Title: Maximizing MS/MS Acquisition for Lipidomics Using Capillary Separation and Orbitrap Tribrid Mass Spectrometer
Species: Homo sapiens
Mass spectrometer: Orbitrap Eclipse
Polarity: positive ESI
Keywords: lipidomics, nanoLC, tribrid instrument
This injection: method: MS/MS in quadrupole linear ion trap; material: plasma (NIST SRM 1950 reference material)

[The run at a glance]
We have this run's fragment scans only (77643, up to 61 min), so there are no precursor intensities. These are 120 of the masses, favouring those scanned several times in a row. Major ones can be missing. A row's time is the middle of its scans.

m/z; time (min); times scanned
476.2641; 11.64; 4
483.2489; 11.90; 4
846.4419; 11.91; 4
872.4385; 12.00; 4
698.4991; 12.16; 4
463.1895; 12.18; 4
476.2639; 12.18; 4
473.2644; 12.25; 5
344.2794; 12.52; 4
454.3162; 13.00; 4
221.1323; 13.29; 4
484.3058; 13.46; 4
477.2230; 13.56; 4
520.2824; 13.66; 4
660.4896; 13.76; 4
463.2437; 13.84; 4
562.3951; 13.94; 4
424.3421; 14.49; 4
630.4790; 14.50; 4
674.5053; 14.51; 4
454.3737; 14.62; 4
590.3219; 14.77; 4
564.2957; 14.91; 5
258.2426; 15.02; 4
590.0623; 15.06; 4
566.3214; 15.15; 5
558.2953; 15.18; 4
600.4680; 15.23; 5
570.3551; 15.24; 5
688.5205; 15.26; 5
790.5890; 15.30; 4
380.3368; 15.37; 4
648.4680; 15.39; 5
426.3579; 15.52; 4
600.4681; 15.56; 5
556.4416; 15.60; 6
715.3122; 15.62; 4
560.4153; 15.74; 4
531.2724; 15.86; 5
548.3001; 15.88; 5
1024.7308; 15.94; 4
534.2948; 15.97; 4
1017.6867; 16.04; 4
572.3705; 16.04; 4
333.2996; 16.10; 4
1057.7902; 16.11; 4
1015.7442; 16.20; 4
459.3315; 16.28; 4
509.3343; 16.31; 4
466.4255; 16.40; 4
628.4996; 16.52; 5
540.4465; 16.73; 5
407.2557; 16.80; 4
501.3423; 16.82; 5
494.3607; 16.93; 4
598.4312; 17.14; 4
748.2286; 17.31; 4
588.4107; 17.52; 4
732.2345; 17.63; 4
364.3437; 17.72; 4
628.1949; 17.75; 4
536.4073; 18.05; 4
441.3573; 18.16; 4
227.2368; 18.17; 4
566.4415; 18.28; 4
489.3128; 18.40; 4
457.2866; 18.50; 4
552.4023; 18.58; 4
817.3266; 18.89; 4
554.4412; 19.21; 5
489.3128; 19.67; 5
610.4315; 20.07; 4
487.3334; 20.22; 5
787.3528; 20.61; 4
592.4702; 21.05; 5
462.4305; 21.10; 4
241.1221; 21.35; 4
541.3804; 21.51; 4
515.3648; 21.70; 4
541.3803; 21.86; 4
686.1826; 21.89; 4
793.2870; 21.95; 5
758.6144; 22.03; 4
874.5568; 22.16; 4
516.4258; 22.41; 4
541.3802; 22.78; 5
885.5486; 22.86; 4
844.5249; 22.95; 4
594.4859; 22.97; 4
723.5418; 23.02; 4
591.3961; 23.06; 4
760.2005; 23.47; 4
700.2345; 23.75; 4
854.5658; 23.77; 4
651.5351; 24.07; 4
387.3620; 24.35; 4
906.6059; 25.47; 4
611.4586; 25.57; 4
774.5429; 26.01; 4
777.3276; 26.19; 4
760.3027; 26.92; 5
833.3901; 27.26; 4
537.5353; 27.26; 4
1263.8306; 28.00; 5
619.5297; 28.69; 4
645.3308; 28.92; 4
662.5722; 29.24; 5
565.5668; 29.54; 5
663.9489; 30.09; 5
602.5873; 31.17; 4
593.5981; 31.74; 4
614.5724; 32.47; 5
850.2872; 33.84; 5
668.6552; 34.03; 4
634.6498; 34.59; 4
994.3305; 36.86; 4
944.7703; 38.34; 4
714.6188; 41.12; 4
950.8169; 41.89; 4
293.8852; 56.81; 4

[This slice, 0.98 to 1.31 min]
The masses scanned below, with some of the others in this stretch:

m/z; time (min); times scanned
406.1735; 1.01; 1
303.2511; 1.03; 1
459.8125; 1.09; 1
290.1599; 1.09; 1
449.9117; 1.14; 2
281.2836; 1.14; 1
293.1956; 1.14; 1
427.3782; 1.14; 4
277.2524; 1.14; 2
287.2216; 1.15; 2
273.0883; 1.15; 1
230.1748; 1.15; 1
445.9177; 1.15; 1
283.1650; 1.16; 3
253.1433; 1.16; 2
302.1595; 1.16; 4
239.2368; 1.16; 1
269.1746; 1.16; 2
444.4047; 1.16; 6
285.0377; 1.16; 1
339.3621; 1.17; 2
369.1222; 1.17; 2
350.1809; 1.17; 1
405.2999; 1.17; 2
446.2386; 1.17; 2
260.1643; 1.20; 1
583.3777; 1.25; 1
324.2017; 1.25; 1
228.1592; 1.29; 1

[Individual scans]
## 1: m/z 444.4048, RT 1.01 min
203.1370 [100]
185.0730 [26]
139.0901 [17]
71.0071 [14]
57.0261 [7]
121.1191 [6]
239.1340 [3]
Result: Ion formula probably C26H54NO4+. A better scan would help confirm this. Much of the strong signal is not assigned to this ion.

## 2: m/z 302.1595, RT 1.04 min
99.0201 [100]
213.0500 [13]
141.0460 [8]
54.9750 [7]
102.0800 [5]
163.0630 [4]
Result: Ion formula probably C14H24NO6+. A better scan would help confirm this. Much of the strong signal is not assigned to this ion.

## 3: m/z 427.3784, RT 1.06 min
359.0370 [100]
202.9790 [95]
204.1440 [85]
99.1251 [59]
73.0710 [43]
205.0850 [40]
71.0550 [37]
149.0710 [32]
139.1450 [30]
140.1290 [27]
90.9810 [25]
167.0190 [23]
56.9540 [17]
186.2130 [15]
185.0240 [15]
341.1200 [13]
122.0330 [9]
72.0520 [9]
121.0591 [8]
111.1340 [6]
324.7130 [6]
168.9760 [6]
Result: The ion is C26H51O4+. A better scan would help confirm this. Much of the strong signal is not assigned to this ion.

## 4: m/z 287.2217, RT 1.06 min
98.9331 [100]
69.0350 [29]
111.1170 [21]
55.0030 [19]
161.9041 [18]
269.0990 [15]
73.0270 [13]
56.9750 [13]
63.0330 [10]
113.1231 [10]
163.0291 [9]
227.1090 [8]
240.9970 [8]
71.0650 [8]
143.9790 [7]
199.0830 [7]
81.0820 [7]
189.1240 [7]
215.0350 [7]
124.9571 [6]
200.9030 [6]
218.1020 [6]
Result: Ion formula probably C16H31O4+. Much of the strong signal is not assigned to this ion.

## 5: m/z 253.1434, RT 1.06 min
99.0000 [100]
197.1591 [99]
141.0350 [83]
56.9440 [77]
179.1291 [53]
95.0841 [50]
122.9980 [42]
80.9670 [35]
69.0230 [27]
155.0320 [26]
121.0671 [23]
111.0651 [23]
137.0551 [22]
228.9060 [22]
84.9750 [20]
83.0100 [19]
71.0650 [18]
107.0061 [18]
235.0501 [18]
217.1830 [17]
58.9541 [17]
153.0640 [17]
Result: Ion formula probably C14H21O4+. Another ion of the same compound would help confirm this. Much of the strong signal is not assigned to this ion.

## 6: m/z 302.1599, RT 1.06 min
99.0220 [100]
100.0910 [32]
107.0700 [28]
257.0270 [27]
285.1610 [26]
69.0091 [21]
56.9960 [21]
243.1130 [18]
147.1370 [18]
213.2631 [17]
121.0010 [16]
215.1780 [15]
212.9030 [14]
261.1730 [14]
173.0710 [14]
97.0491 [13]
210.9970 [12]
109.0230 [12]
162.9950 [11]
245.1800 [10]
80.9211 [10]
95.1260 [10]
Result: Assigned ions: 147.1370 C8H19O2+, 107.0700 C4H11O3+, 56.9960 C2HO2+. Ion formula probably C14H24NO6+. Much of the strong signal is not assigned to this ion.

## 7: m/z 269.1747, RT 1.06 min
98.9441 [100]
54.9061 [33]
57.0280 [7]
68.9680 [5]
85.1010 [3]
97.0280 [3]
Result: The ion is C15H25O4+. A better scan would help confirm this. Much of the strong signal is not assigned to this ion.

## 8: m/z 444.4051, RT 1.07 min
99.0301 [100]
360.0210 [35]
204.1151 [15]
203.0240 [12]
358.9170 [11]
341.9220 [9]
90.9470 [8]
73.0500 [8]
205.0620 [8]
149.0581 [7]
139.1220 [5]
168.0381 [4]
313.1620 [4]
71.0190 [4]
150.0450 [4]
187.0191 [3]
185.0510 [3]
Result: The ion is C26H54NO4+. A better scan would help confirm this.

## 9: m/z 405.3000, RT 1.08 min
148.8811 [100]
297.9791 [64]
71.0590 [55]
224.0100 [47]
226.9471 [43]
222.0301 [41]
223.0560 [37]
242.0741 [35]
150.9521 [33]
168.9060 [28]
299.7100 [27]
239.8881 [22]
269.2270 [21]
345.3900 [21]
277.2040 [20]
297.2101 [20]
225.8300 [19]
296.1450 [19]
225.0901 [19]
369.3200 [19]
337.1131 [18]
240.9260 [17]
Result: Ion formula probably C25H41O4+. Much of the strong signal is not assigned to this ion.

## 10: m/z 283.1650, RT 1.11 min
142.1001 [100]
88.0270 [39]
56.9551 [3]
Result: Ion formula probably C14H23N2O4+. A better scan would help confirm this.

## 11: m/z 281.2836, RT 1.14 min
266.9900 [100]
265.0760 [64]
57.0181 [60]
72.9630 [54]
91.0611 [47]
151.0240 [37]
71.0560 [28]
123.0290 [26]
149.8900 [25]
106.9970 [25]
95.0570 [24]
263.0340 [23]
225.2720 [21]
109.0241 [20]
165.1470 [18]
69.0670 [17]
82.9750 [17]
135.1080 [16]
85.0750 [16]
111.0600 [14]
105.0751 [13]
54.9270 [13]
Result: No formula scored well. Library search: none.

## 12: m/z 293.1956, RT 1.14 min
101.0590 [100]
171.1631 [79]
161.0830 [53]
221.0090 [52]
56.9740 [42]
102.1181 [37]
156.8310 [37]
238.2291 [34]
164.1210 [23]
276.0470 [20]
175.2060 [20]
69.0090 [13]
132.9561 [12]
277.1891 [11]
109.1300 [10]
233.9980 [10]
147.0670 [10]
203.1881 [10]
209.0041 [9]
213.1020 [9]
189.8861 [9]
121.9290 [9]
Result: Ion formula probably C14H29O6+. Much of the strong signal is not assigned to this ion.

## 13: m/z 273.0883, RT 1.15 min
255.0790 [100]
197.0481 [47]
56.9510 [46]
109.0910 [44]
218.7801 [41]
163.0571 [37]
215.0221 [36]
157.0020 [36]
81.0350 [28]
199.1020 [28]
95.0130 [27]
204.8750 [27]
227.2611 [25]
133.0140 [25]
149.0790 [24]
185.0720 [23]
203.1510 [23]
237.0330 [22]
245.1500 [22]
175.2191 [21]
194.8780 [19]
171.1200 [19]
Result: No formula scored well. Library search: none.

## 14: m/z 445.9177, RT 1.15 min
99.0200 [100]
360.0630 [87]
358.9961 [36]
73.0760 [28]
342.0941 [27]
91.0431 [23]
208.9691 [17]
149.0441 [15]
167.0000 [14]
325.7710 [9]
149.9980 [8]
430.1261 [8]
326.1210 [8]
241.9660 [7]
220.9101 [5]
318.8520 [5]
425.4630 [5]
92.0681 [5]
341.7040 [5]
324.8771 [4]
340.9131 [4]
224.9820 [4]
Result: No formula scored well. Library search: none.

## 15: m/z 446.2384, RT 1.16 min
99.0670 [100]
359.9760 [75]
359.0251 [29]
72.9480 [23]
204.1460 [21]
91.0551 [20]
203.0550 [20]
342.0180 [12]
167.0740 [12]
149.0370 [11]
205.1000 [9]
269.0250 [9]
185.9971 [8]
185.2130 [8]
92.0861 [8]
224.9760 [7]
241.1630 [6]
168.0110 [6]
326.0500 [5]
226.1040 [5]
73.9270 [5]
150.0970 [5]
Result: Ion formula probably C21H36NO9+. Much of the strong signal is not assigned to this ion.

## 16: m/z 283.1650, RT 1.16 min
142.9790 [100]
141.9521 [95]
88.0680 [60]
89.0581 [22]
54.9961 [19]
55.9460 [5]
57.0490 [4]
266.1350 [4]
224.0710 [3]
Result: Ion formula probably C14H23N2O4+. A better scan would help confirm this. Much of the strong signal is not assigned to this ion.

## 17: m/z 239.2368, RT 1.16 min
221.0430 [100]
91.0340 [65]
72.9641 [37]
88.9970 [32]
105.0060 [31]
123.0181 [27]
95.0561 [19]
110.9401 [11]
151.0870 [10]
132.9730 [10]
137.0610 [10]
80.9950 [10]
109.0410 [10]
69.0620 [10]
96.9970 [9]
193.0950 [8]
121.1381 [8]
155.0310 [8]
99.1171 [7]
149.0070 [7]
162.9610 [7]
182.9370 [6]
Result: No formula scored well. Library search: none.

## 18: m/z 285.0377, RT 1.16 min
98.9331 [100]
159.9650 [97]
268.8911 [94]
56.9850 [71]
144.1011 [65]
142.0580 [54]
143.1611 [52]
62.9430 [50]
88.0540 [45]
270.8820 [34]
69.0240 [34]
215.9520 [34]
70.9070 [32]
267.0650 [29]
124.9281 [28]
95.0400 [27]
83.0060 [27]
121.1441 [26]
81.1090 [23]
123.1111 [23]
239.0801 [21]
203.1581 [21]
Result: No formula scored well. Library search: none.

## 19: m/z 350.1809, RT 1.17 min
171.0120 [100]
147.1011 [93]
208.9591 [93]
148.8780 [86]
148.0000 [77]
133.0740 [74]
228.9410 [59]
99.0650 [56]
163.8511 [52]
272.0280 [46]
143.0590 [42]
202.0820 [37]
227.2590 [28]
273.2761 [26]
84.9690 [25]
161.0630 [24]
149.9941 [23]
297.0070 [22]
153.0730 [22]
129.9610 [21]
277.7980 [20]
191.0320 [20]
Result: Mass differences fit C8H13NO5 to 147.1011. No formula scored well. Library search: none.

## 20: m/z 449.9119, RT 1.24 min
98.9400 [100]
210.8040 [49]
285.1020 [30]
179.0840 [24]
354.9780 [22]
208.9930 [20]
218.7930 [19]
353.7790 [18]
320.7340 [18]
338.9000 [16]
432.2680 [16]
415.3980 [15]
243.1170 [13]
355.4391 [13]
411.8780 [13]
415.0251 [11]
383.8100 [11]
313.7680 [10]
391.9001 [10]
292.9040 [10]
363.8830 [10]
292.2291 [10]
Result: Likely inorganic or metal-containing ion.

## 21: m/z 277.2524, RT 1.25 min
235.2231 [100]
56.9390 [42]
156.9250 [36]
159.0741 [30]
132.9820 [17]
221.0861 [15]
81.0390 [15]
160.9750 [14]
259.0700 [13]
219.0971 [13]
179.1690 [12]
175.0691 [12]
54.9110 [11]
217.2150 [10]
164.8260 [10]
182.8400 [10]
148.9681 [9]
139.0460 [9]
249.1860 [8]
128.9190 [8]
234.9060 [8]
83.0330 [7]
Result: Ion formula probably C19H33O+. A better scan would help confirm this. Much of the strong signal is not assigned to this ion.

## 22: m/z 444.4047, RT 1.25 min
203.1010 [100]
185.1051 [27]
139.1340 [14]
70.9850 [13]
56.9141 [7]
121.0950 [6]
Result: Ion formula probably C26H54NO4+. A better scan would help confirm this. Much of the strong signal is not assigned to this ion.

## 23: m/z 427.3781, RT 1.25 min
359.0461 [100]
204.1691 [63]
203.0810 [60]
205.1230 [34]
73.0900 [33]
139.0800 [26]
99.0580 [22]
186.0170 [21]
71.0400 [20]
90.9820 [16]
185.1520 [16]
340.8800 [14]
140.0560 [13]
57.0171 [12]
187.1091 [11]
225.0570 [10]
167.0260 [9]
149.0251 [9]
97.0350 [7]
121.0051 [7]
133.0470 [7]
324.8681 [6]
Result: The ion is C26H51O4+. A better scan would help confirm this. Much of the strong signal is not assigned to this ion.

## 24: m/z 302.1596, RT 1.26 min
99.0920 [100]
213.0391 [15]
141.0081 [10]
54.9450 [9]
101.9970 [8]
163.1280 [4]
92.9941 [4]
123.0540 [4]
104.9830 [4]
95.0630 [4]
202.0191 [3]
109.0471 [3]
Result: The ion is C14H24NO6+. A better scan would help confirm this. Much of the strong signal is not assigned to this ion.

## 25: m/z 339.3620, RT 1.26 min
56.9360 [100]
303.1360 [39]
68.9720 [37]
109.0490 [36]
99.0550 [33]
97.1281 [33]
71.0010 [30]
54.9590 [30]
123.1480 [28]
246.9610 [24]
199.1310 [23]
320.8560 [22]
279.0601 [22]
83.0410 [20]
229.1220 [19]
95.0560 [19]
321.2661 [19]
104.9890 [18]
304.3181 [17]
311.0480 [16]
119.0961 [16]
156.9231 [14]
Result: No formula scored well. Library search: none.

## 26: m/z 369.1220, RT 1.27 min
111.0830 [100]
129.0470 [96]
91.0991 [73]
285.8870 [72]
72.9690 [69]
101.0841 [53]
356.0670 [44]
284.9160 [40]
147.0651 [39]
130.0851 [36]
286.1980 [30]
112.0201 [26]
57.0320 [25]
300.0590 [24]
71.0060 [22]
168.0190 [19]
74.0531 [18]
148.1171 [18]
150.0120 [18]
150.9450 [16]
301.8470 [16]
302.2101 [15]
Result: No formula scored well. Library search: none.

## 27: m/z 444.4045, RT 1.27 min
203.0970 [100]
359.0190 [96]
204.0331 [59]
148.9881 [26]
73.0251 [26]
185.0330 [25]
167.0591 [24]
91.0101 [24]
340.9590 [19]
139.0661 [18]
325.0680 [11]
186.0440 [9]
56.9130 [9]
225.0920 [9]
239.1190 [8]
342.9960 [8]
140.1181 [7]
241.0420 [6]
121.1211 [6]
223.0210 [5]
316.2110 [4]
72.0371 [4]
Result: Ion formula probably C26H54NO4+. A better scan would help confirm this. Much of the strong signal is not assigned to this ion.

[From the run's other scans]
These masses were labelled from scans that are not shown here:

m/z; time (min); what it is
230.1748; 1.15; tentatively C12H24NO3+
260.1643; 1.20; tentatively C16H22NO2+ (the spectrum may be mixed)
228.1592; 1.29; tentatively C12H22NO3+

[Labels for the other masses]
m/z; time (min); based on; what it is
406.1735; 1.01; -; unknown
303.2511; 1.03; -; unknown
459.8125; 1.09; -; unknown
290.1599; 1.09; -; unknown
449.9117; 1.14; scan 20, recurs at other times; probably an inorganic or metal-containing ion (perhaps background, or a peak's tail)
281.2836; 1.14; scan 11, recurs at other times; unknown (perhaps background, or a peak's tail)
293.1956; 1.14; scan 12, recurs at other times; tentatively C14H29O6+ (the spectrum may be mixed) (perhaps background, or a peak's tail)
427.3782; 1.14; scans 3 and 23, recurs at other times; probably C26H51O4+ (the spectrum may be mixed) (perhaps background, or a peak's tail)
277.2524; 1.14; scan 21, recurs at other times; tentatively C19H33O+ (the spectrum may be mixed) (perhaps background, or a peak's tail)
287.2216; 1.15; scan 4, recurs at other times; tentatively C16H31O4+ (the spectrum may be mixed) (perhaps background, or a peak's tail)
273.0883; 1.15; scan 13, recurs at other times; unknown (perhaps background, or a peak's tail)
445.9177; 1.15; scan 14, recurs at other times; unknown (perhaps background, or a peak's tail)
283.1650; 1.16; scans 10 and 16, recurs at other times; tentatively C14H23N2O4+ (perhaps background, or a peak's tail)
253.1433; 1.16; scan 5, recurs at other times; tentatively C14H21O4+ (the spectrum may be mixed) (perhaps background, or a peak's tail)
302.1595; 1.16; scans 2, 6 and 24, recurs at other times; tentatively C14H24NO6+ (the spectrum may be mixed) (perhaps background, or a peak's tail)
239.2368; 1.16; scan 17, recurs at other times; unknown (perhaps background, or a peak's tail)
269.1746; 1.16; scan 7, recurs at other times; probably C15H25O4+ (the spectrum may be mixed) (perhaps background, or a peak's tail)
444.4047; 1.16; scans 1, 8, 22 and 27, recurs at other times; tentatively C26H54NO4+ (the spectrum may be mixed) (perhaps background, or a peak's tail)
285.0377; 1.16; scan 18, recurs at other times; unknown (perhaps background, or a peak's tail)
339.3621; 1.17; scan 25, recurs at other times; unknown (perhaps background, or a peak's tail)
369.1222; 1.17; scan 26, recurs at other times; unknown (perhaps background, or a peak's tail)
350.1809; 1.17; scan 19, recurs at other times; unknown (perhaps background, or a peak's tail)
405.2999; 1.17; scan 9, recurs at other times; tentatively C25H41O4+ (the spectrum may be mixed) (perhaps background, or a peak's tail)
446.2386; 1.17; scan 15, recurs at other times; tentatively C21H36NO9+ (the spectrum may be mixed) (perhaps background, or a peak's tail)
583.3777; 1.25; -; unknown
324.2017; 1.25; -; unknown